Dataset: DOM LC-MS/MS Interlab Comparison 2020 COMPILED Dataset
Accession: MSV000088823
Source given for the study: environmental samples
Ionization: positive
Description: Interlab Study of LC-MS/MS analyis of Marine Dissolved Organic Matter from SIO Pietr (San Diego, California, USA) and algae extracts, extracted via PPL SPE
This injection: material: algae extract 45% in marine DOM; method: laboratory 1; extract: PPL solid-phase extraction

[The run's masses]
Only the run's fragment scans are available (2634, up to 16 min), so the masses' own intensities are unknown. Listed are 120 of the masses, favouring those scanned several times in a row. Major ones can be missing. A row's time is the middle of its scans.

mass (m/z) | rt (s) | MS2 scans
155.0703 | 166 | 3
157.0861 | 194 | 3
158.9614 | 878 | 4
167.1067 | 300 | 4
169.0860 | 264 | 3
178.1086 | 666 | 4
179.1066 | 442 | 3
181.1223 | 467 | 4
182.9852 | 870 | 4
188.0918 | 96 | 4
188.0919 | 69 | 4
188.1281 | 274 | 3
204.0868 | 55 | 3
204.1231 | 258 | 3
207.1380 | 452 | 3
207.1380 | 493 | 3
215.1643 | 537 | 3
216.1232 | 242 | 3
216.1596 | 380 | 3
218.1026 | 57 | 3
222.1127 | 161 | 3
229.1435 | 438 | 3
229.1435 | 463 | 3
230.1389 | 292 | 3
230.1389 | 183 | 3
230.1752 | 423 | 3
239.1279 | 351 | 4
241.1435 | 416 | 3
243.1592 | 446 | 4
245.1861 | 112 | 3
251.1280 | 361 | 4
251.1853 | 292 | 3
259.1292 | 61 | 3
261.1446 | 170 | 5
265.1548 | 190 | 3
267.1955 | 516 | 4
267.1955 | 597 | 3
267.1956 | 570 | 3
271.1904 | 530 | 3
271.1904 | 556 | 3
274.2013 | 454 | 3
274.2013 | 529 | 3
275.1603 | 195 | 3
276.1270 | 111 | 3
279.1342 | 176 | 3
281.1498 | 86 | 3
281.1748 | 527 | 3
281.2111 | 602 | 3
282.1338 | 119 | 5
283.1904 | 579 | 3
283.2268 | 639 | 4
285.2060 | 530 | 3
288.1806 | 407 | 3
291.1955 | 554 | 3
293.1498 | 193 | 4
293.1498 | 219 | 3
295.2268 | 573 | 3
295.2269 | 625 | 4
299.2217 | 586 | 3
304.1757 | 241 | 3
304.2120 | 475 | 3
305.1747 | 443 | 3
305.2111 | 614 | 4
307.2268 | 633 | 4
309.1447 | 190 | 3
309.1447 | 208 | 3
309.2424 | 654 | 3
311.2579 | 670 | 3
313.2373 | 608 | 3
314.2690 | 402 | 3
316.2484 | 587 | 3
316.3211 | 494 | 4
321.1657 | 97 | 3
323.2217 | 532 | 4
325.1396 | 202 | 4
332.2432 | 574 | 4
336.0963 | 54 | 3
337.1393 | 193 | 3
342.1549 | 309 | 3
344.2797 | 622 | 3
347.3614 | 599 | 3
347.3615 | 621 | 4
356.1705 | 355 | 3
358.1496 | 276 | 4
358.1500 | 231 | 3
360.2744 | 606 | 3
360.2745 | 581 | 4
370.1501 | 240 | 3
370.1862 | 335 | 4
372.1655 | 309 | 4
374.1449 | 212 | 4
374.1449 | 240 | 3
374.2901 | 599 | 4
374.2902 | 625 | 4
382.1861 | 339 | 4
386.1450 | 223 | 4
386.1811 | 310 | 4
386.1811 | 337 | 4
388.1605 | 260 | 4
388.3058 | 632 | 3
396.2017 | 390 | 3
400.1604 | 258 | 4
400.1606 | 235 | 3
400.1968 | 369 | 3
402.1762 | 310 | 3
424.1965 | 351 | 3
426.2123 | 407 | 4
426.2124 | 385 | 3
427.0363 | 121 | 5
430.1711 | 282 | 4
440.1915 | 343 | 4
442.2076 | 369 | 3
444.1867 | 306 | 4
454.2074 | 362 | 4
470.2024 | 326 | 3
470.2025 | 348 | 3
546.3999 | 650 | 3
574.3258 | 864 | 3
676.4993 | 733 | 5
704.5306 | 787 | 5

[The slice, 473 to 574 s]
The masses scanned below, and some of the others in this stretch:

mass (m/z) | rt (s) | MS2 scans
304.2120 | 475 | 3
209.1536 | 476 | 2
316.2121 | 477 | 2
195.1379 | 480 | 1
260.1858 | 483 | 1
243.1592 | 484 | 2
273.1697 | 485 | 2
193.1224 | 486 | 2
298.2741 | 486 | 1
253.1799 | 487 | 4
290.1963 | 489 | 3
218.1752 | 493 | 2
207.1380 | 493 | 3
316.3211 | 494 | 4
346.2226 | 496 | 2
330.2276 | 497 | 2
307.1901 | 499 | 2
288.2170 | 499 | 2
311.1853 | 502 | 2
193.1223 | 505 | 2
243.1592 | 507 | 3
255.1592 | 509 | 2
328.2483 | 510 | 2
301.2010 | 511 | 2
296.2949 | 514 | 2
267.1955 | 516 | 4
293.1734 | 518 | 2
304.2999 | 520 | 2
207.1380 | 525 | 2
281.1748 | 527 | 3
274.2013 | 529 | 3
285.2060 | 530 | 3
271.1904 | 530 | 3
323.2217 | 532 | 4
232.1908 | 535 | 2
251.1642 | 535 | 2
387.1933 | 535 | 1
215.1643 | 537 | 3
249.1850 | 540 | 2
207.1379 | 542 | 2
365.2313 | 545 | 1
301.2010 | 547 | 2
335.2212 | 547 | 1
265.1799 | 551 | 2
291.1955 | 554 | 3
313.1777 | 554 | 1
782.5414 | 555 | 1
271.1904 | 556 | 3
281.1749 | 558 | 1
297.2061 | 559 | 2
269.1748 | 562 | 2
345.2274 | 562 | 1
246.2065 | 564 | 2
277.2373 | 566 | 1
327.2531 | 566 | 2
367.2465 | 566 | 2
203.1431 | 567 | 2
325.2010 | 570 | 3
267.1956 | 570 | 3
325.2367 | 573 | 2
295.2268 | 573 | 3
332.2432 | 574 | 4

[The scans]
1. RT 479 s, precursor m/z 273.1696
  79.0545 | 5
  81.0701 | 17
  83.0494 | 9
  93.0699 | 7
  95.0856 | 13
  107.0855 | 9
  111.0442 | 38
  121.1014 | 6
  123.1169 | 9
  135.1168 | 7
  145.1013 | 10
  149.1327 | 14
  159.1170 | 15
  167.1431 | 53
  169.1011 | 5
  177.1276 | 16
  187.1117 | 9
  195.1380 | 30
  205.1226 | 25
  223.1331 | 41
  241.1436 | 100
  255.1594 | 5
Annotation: Ion C14H25O5+, likely [M+H]+ of C14H24O5; structure open. Confidence 1.00.
Fragment ions:
- 79.0545 C6H7+
- 81.0701 C6H9+
- 83.0494 C5H7O+
- 93.0699 C7H9+
- 95.0856 C7H11+
- 107.0855 C8H11+
- 111.0442 C6H7O2+
- 123.1169 C9H15+
- 135.1168 C10H15+
- 145.1013 C11H13+
- 149.1327 C11H17+
- 159.1170 C12H15+
- 167.1431 C11H19O+
- 169.1011 C13H13+
- 177.1276 C12H17O+
- 187.1117 C13H15O+
- 195.1380 C12H19O2+ (C2H6O3 lost)
- 205.1226 C13H17O2+
- 223.1331 C13H19O3+
- 241.1436 C13H21O4+ (CH4O lost)
- 255.1594 C14H23O4+ (H2O lost)

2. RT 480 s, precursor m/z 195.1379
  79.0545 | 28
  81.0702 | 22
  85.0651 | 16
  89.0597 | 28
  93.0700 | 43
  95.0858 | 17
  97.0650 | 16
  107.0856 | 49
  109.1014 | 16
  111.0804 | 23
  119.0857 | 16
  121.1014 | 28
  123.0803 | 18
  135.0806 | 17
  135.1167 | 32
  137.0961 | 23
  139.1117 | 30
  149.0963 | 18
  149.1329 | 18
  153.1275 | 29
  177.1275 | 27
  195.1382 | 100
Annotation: The ion is C12H19O2+. Possibly formed in the source. Confidence 1.00.
Fragment ions:
- 79.0545 C6H7+
- 81.0702 C6H9+
- 85.0651 C5H9O+
- 93.0700 C7H9+
- 95.0858 C7H11+
- 97.0650 C6H9O+ (C6H10O lost)
- 107.0856 C8H11+ (C4H8O2 lost)
- 109.1014 C8H13+ (C4H6O2 lost)
- 111.0804 C7H11O+ (C5H8O lost)
- 119.0857 C9H11+ (C3H8O2 lost)
- 123.0803 C8H11O+ (C4H8O lost)
- 135.0806 C9H11O+ (C3H8O lost)
- 135.1167 C10H15+ (C2H4O2 lost)
- 137.0961 C9H13O+ (C3H6O lost)
- 139.1117 C9H15O+ (C3H4O lost)
- 149.0963 C10H13O+ (C2H6O lost)
- 149.1329 C11H17+ (CH2O2 lost)
- 153.1275 C10H17O+ (C2H2O lost)
- 177.1275 C12H17O+ (H2O lost)
- 195.1382 precursor

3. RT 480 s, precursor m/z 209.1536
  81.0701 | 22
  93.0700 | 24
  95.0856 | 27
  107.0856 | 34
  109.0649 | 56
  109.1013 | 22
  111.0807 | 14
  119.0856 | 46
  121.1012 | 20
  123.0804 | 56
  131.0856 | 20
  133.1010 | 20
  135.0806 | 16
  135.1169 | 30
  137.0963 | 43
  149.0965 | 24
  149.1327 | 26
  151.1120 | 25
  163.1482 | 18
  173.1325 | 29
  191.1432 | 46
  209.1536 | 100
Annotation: The ion is C13H21O2+. Possibly formed in the source. Confidence 1.00.
Fragment ions:
- 81.0701 C6H9+
- 93.0700 C7H9+
- 95.0856 C7H11+
- 107.0856 C8H11+
- 109.0649 C7H9O+
- 109.1013 C8H13+
- 111.0807 C7H11O+ (C6H10O lost)
- 119.0856 C9H11+ (C4H10O2 lost)
- 123.0804 C8H11O+ (C5H10O lost)
- 131.0856 C10H11+
- 133.1010 C10H13+ (C3H8O2 lost)
- 135.0806 C9H11O+ (C4H10O lost)
- 135.1169 C10H15+ (C3H6O2 lost)
- 137.0963 C9H13O+ (C4H8O lost)
- 149.0965 C10H13O+ (C3H8O lost)
- 149.1327 C11H17+ (C2H4O2 lost)
- 151.1120 C10H15O+ (C3H6O lost)
- 163.1482 C12H19+ (CH2O2 lost)
- 173.1325 C13H17+ (2 H2O lost)
- 191.1432 C13H19O+ (H2O lost)
- 209.1536 precursor

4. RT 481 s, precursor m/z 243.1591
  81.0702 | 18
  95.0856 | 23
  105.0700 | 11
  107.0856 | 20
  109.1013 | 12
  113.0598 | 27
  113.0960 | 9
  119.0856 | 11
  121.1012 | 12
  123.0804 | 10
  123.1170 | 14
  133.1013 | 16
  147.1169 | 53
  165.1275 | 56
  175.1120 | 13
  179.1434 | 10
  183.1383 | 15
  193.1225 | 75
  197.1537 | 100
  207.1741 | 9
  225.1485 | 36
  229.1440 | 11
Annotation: The ion is C13H23O4+. Confidence 1.00.
Fragment ions:
- 81.0702 C6H9+
- 95.0856 C7H11+
- 105.0700 C8H9+
- 107.0856 C8H11+
- 109.1013 C8H13+
- 113.0598 C6H9O2+
- 113.0960 C7H13O+
- 119.0856 C9H11+
- 123.0804 C8H11O+
- 123.1170 C9H15+
- 133.1013 C10H13+
- 147.1169 C11H15+
- 165.1275 C11H17O+ (C2H6O3 lost)
- 175.1120 C12H15O+
- 179.1434 C12H19O+ (CH2O2 + H2O lost)
- 183.1383 C11H19O2+ (C2H4O2 lost)
- 193.1225 C12H17O2+
- 197.1537 C12H21O2+ (CH2O2 lost)
- 225.1485 C13H21O3+ (H2O lost)
- 229.1440 C12H21O4+ (CH2 lost)

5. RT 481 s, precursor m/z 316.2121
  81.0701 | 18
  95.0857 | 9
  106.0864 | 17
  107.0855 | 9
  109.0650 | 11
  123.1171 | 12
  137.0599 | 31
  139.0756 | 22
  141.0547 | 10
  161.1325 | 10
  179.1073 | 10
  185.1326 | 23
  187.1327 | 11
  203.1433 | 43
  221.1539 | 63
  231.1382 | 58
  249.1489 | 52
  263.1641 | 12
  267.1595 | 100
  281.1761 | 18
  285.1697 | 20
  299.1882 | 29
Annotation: The ion is C16H30NO5+. Confidence 1.00.
Fragment ions:
- 81.0701 C6H9+
- 95.0857 C7H11+
- 107.0855 C8H11+
- 109.0650 C7H9O+
- 123.1171 C9H15+
- 137.0599 C8H9O2+
- 139.0756 C8H11O2+
- 141.0547 C7H9O3+
- 161.1325 C12H17+
- 185.1326 C14H17+
- 187.1327 C10H19O3+
- 203.1433 C14H19O+
- 221.1539 C14H21O2+
- 231.1382 C15H19O2+
- 249.1489 C15H21O3+
- 263.1641 C16H23O3+ (2 H2O + NH3 lost)
- 267.1595 C15H23O4+
- 285.1697 C15H25O5+ (CH5N lost)

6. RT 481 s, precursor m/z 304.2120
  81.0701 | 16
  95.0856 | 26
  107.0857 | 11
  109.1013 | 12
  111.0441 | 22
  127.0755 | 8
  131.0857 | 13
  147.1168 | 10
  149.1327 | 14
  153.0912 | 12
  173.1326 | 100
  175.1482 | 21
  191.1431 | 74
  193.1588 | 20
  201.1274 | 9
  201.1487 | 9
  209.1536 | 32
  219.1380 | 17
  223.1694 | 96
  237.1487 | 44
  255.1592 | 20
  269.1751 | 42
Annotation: The ion is C15H30NO5+. Confidence 1.00.
Fragment ions:
- 81.0701 C6H9+
- 95.0856 C7H11+
- 107.0857 C8H11+
- 109.1013 C8H13+
- 111.0441 C6H7O2+
- 127.0755 C7H11O2+
- 131.0857 C10H11+
- 147.1168 C11H15+
- 149.1327 C11H17+
- 153.0912 C9H13O2+
- 173.1326 C13H17+
- 175.1482 C13H19+
- 191.1431 C13H19O+
- 193.1588 C13H21O+
- 201.1274 C14H17O+
- 201.1487 C11H21O3+
- 209.1536 C13H21O2+
- 219.1380 C14H19O2+
- 223.1694 C14H23O2+
- 237.1487 C14H21O3+
- 255.1592 C14H23O4+
- 269.1751 C15H25O4+ (H2O + NH3 lost)

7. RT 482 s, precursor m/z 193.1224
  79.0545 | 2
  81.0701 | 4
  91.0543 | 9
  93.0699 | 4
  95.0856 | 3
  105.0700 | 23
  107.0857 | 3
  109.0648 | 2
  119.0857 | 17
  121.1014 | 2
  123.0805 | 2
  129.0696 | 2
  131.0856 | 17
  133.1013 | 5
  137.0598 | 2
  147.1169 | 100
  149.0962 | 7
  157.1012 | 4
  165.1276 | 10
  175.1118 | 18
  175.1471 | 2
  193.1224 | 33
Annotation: The ion is C12H17O2+. Confidence 1.00.
Fragment ions:
- 81.0701 C6H9+
- 91.0543 C7H7+
- 105.0700 C8H9+ (C4H8O2 lost)
- 119.0857 C9H11+ (C3H6O2 lost)
- 131.0856 C10H11+ (C2H6O2 lost)
- 133.1013 C10H13+ (C2H4O2 lost)
- 147.1169 C11H15+ (CH2O2 lost)
- 149.0962 C10H13O+ (C2H4O lost)
- 165.1276 C11H17O+ (CO lost)
- 175.1118 C12H15O+ (H2O lost)
- 193.1224 precursor

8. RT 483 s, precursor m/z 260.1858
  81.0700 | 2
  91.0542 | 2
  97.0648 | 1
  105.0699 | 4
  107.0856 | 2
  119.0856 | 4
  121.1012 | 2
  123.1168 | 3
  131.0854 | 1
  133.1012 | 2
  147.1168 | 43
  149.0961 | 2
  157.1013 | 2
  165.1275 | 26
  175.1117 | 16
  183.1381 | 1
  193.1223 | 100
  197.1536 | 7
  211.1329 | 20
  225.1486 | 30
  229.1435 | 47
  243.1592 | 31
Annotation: The ion is C13H26NO4+. Confidence 1.00.
Fragment ions:
- 119.0856 C9H11+
- 147.1168 C11H15+
- 165.1275 C11H17O+
- 175.1117 C12H15O+
- 193.1223 C12H17O2+
- 197.1536 C12H21O2+ (CH5NO2 lost)
- 211.1329 C12H19O3+
- 225.1486 C13H21O3+ (H2O + NH3 lost)
- 229.1435 C12H21O4+ (CH5N lost)
- 243.1592 C13H23O4+ (NH3 lost)

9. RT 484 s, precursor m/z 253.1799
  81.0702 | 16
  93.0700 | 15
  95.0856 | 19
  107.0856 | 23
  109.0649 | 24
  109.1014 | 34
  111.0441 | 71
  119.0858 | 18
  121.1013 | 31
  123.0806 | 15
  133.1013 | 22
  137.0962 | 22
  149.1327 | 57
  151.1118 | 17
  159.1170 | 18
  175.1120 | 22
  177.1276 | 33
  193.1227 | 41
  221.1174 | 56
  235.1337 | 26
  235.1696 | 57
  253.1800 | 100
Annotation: The ion is C15H25O3+. Possibly formed in the source. Confidence 1.00.
Fragment ions:
- 81.0702 C6H9+
- 93.0700 C7H9+
- 95.0856 C7H11+
- 107.0856 C8H11+
- 109.0649 C7H9O+
- 109.1014 C8H13+
- 111.0441 C6H7O2+
- 119.0858 C9H11+
- 123.0806 C8H11O+
- 133.1013 C10H13+
- 137.0962 C9H13O+
- 149.1327 C11H17+
- 151.1118 C10H15O+
- 159.1170 C12H15+
- 175.1120 C12H15O+
- 177.1276 C12H17O+ (C3H8O2 lost)
- 193.1227 C12H17O2+ (C3H8O lost)
- 235.1696 C15H23O2+ (H2O lost)
- 253.1800 precursor

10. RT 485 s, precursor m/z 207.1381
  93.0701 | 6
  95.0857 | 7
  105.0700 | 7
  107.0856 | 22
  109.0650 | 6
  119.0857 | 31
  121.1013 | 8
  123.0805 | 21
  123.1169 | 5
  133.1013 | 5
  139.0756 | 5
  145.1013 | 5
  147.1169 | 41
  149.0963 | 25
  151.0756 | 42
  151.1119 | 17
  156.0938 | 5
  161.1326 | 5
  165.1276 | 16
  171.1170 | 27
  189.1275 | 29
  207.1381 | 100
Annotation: The ion is C13H19O2+. Confidence 1.00.
Fragment ions:
- 93.0701 C7H9+
- 95.0857 C7H11+
- 105.0700 C8H9+
- 107.0856 C8H11+
- 109.0650 C7H9O+ (C6H10O lost)
- 119.0857 C9H11+ (C4H8O2 lost)
- 123.0805 C8H11O+ (C5H8O lost)
- 123.1169 C9H15+ (C4H4O2 lost)
- 133.1013 C10H13+ (C3H6O2 lost)
- 139.0756 C8H11O2+ (C5H8 lost)
- 145.1013 C11H13+ (C2H6O2 lost)
- 147.1169 C11H15+ (C2H4O2 lost)
- 149.0963 C10H13O+ (C3H6O lost)
- 151.0756 C9H11O2+ (C4H8 lost)
- 151.1119 C10H15O+ (C3H4O lost)
- 156.0938 C12H12+•
- 161.1326 C12H17+ (CH2O2 lost)
- 165.1276 C11H17O+ (C2H2O lost)
- 171.1170 C13H15+ (2 H2O lost)
- 189.1275 C13H17O+ (H2O lost)
- 207.1381 precursor

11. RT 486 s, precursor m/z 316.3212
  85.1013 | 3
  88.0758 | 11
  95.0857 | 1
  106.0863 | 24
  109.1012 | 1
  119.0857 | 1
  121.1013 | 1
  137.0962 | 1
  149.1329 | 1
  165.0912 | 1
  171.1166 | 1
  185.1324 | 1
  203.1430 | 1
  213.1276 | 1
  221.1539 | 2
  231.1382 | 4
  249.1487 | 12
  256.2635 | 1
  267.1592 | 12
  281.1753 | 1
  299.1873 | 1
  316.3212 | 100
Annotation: The ion is C19H42NO2+. Confidence 0.91.
Fragment ions:
- 85.1013 C6H13+
- 316.3212 precursor

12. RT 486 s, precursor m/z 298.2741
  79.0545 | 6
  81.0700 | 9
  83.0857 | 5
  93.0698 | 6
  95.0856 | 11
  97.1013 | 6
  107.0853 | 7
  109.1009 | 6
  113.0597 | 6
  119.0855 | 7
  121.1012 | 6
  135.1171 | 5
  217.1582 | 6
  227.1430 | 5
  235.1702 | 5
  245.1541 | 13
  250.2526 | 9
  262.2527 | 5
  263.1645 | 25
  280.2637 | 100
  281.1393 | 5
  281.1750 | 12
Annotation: Ion C18H36NO2+, likely [M+H]+ of C18H35NO2; structure open. Confidence 0.84.
Fragment ions:
- 79.0545 C6H7+
- 81.0700 C6H9+
- 83.0857 C6H11+
- 93.0698 C7H9+
- 95.0856 C7H11+
- 97.1013 C7H13+
- 107.0853 C8H11+
- 109.1009 C8H13+
- 113.0597 C6H9O2+
- 119.0855 C9H11+
- 135.1171 C10H15+
- 250.2526 C17H32N+ (CH4O2 lost)
- 262.2527 C18H32N+ (2 H2O lost)
- 280.2637 C18H34NO+ (H2O lost)

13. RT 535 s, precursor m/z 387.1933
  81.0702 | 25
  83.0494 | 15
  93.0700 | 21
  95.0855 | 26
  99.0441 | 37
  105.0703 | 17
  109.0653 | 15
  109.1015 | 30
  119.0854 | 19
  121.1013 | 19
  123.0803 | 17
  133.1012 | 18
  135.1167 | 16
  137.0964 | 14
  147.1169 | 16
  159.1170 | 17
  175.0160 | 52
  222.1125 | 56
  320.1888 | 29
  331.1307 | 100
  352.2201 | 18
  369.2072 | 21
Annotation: Precursor loses C4H8 to 331.1307. Low-mass fragments fit 159.1170 C12H15+, 147.1169 C11H15+, 137.0964 C9H13O+, 135.1167 C10H15+, 133.1012 C10H13+, 123.0803 C8H11O+, 119.0854 C9H11+, 109.1015 C8H13+, 109.0653 C7H9O+, 105.0703 C8H9+, 99.0441 C5H7O2+, 95.0855 C7H11+, 93.0700 C7H9+, 83.0494 C5H7O+, 81.0702 C6H9+.

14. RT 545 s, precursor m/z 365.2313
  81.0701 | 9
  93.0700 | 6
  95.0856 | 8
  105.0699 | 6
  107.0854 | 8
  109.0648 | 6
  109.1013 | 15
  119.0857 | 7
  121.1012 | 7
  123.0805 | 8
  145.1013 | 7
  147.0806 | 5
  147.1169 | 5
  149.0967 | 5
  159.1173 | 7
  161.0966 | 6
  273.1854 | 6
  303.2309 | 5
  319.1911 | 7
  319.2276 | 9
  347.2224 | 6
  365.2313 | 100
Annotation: Candidate ion formulas, none certain: C21H33O5+, score 0.88. Under C21H33O5+: assigned product ions: 347.2224 C21H31O4+, 319.2276 C20H31O3+, 319.1911 C19H27O4+, 273.1854 C18H25O2+, 161.0966 C11H13O+, 159.1173 C12H15+, 149.0967 C10H13O+, 147.1169 C11H15+, 147.0806 C10H11O+, 145.1013 C11H13+, 123.0805 C8H11O+, 119.0857 C9H11+, 109.1013 C8H13+, 109.0648 C7H9O+, 107.0854 C8H11+, 105.0699 C8H9+, 95.0856 C7H11+, 93.0700 C7H9+, 81.0701 C6H9+.

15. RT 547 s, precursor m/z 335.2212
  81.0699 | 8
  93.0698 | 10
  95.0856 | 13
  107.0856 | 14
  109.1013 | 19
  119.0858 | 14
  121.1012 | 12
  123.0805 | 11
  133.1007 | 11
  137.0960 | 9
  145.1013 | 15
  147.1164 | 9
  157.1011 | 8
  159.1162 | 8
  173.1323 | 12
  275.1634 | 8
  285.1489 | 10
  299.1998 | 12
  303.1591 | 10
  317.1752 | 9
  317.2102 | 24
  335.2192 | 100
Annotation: Precursor loses H2O to 317.2102, 2 H2O to 299.1998. Low-mass fragments fit 173.1323 C13H17+, 157.1011 C12H13+, 145.1013 C11H13+, 137.0960 C9H13O+, 123.0805 C8H11O+, 119.0858 C9H11+, 109.1013 C8H13+, 107.0856 C8H11+, 95.0856 C7H11+, 93.0698 C7H9+, 81.0699 C6H9+.

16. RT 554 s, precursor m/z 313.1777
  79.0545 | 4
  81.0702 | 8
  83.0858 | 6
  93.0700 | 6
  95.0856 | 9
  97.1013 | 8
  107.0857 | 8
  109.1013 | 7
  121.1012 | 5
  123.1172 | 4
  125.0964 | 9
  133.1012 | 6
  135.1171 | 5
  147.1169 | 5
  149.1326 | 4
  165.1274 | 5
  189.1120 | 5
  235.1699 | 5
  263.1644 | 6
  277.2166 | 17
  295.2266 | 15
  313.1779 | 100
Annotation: The ion is C18H26NaO3+. Another ion of the same compound would help confirm this. Confidence 0.97.
Fragment ions:
- 79.0545 C6H7+
- 81.0702 C6H9+
- 83.0858 C6H11+
- 93.0700 C7H9+
- 95.0856 C7H11+
- 97.1013 C7H13+
- 107.0857 C8H11+
- 109.1013 C8H13+
- 123.1172 C9H15+
- 125.0964 C8H13O+
- 133.1012 C10H13+
- 135.1171 C10H15+
- 147.1169 C11H15+
- 149.1326 C11H17+
- 165.1274 C11H17O+
- 235.1699 C15H23O2+ (C3H3NaO lost)
- 263.1644 C16H23O3+ (C2H3Na lost)
- 313.1779 precursor

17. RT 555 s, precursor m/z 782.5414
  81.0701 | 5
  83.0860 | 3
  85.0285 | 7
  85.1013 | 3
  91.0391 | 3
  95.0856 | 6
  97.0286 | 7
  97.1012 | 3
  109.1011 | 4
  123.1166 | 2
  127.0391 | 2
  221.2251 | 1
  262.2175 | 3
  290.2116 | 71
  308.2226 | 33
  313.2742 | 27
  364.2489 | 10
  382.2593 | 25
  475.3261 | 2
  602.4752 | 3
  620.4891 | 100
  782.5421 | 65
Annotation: Precursor loses C6H10O5 to 620.4891. Low-mass fragments fit 97.0286 C5H5O2+, 95.0856 C7H11+, 85.0285 C4H5O2+.

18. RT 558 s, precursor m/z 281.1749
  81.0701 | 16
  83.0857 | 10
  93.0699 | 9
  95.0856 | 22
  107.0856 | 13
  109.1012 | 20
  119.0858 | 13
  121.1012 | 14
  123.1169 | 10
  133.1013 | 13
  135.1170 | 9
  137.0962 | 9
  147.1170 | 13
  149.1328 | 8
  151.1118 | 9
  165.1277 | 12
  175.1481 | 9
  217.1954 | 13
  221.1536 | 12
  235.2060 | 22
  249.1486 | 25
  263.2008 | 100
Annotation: The ion is C16H25O4+. Confidence 1.00.
Fragment ions:
- 81.0701 C6H9+
- 83.0857 C6H11+
- 93.0699 C7H9+
- 95.0856 C7H11+
- 107.0856 C8H11+
- 109.1012 C8H13+
- 119.0858 C9H11+
- 123.1169 C9H15+
- 133.1013 C10H13+
- 135.1170 C10H15+
- 137.0962 C9H13O+
- 147.1170 C11H15+
- 149.1328 C11H17+
- 151.1118 C10H15O+
- 165.1277 C11H17O+
- 175.1481 C13H19+
- 221.1536 C14H21O2+ (C2H4O2 lost)
- 249.1486 C15H21O3+ (CH4O lost)

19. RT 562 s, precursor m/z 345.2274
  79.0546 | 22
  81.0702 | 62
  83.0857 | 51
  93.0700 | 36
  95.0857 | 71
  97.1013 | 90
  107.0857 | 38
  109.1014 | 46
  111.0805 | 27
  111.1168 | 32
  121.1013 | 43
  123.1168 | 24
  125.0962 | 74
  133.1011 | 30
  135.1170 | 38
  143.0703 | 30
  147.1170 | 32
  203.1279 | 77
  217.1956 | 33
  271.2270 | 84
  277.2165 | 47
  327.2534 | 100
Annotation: The ion is C18H33O6+. Another ion of the same compound would help confirm this. Confidence 0.93.
Fragment ions:
- 79.0546 C6H7+
- 81.0702 C6H9+
- 83.0857 C6H11+
- 93.0700 C7H9+
- 95.0857 C7H11+
- 97.1013 C7H13+
- 107.0857 C8H11+
- 109.1014 C8H13+
- 111.0805 C7H11O+
- 111.1168 C8H15+
- 123.1168 C9H15+
- 125.0962 C8H13O+
- 133.1011 C10H13+
- 135.1170 C10H15+
- 143.0703 C7H11O3+
- 147.1170 C11H15+
- 203.1279 C10H19O4+
- 217.1956 C16H25+
- 271.2270 C16H31O3+ (C2H2O3 lost)

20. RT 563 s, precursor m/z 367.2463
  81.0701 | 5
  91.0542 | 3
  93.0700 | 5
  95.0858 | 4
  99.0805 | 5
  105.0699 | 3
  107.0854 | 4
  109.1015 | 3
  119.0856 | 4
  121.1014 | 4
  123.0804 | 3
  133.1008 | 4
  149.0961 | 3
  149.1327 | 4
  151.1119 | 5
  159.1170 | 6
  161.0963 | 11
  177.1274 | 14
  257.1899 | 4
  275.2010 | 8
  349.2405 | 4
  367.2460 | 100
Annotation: Low-mass fragments fit 159.1170 C12H15+, 151.1119 C10H15O+, 149.1327 C11H17+, 149.0961 C10H13O+, 123.0804 C8H11O+, 119.0856 C9H11+, 109.1015 C8H13+, 107.0854 C8H11+, 105.0699 C8H9+, 99.0805 C6H11O+, 95.0858 C7H11+, 93.0700 C7H9+, 91.0542 C7H7+, 81.0701 C6H9+. Possible markers: 91.0542 (benzyl or tropylium).

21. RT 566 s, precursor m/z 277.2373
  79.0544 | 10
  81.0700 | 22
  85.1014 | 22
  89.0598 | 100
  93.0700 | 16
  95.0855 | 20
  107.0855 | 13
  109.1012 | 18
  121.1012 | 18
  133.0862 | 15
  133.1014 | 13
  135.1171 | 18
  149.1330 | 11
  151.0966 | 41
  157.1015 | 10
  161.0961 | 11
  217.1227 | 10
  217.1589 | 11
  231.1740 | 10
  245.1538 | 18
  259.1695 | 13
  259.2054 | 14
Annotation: [M+H]+ of C15H32O4; best candidate, uncertain: 2-[2-(2-nonoxyethoxy)ethoxy]ethanol, CCCCCCCCCOCCOCCOCCO. Confidence 0.62.
Candidates for C15H32O4 [M+H]+, with the chance of each:
- 2-[2-(2-nonoxyethoxy)ethoxy]ethanol, CCCCCCCCCOCCOCCOCCO 0.62
- something else 0.38
Fragment ions:
- 79.0544 C6H7+
- 81.0700 C6H9+
- 85.1014 C6H13+
- 93.0700 C7H9+
- 95.0855 C7H11+
- 107.0855 C8H11+
- 109.1012 C8H13+
- 133.1014 C10H13+
- 135.1171 C10H15+
- 149.1330 C11H17+
- 151.0966 C6H15O4+

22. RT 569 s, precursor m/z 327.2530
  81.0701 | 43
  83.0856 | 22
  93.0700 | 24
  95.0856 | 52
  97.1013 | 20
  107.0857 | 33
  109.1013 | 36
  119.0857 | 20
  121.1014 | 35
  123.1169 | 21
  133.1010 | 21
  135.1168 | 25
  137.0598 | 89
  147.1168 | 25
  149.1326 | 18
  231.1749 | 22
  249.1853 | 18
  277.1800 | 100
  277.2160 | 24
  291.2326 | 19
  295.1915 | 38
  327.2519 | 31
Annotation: Ion C19H35O4+, likely [M+H]+ of C19H34O4; structure open. Confidence 0.81.
Fragment ions:
- 81.0701 C6H9+
- 83.0856 C6H11+
- 93.0700 C7H9+
- 95.0856 C7H11+
- 97.1013 C7H13+
- 107.0857 C8H11+
- 109.1013 C8H13+
- 119.0857 C9H11+
- 123.1169 C9H15+
- 133.1010 C10H13+
- 135.1168 C10H15+
- 137.0598 C8H9O2+
- 147.1168 C11H15+
- 149.1326 C11H17+
- 231.1749 C16H23O+
- 249.1853 C16H25O2+
- 277.2160 C18H29O2+
- 291.2326 C19H31O2+ (2 H2O lost)
- 327.2519 precursor

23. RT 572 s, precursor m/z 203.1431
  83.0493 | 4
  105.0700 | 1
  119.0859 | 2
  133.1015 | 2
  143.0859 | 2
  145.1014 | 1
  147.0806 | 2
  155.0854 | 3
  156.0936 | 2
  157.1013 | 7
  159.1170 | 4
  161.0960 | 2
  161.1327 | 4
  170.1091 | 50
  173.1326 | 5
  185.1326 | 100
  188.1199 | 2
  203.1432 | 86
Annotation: The ion is C14H19O+. Confidence 1.00.
Fragment ions:
- 83.0493 C5H7O+
- 157.1013 C12H13+ (C2H6O lost)
- 159.1170 C12H15+ (C2H4O lost)
- 170.1091 C13H14+•
- 173.1326 C13H17+ (CH2O lost)
- 185.1326 C14H17+ (H2O lost)
- 203.1432 precursor

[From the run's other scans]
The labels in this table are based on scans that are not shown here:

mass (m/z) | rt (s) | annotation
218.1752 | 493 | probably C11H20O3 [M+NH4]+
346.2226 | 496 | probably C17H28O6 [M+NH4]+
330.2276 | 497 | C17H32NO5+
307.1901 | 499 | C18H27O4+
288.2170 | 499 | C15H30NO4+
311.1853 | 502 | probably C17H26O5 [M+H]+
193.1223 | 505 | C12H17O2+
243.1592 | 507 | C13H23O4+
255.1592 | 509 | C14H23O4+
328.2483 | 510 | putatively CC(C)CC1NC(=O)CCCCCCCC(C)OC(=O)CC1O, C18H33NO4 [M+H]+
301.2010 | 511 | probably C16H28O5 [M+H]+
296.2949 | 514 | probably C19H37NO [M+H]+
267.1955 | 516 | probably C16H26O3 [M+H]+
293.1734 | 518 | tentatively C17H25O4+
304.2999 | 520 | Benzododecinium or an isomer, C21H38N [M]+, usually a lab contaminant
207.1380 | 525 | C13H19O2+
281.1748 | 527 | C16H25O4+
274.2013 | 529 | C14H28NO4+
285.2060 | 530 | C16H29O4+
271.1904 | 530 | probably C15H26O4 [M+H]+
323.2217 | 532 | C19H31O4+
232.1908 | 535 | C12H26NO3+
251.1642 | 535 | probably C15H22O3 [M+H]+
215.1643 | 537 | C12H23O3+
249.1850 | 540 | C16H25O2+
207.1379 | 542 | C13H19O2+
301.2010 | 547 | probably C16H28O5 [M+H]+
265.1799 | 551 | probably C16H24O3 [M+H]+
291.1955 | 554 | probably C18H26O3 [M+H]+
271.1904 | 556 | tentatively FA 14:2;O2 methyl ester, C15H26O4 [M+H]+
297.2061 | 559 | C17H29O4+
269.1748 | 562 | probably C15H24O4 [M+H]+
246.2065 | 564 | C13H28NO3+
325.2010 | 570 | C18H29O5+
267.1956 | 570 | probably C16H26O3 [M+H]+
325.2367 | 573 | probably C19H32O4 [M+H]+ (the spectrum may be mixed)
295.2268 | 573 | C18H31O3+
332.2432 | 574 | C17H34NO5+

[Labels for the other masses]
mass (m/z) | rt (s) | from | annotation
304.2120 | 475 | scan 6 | C15H30NO5+
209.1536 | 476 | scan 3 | C13H21O2+
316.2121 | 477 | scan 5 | C16H30NO5+
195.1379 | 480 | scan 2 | C12H19O2+
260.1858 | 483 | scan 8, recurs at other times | C13H26NO4+ (perhaps background, or a peak's tail)
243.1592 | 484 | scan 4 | C13H23O4+
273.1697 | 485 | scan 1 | probably C14H24O5 [M+H]+
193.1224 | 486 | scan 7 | C12H17O2+
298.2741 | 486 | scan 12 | probably C18H35NO2 [M+H]+
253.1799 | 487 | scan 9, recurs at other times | C15H25O3+ (perhaps background, or a peak's tail)
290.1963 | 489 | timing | probably [M+NH4]+ of the molecule that gives 273.1697 (C14H24O5)
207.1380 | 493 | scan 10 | C13H19O2+
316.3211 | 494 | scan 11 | C19H42NO2+
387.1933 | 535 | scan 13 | unassigned
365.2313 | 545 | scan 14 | unassigned
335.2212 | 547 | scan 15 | unassigned
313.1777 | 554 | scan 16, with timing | probably [M+Na]+ of the molecule that gives 291.1955 (C18H26O3)
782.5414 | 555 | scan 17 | unassigned
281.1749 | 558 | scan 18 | C16H25O4+
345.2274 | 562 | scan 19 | probably C18H33O6+
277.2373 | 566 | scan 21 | tentatively 2-[2-(2-nonoxyethoxy)ethoxy]ethanol, C15H32O4 [M+H]+, usually a lab contaminant
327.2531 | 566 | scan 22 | probably C19H34O4 [M+H]+
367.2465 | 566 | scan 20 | unassigned
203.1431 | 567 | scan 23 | C14H19O+

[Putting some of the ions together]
- At 485 s, 2 masses probably come from one molecule, C14H24O5: 273.1697 [M+H]+ and 290.1963 [M+NH4]+.
- At 554 s, 2 masses probably come from one molecule, C18H26O3: 291.1955 [M+H]+ and 313.1777 [M+Na]+.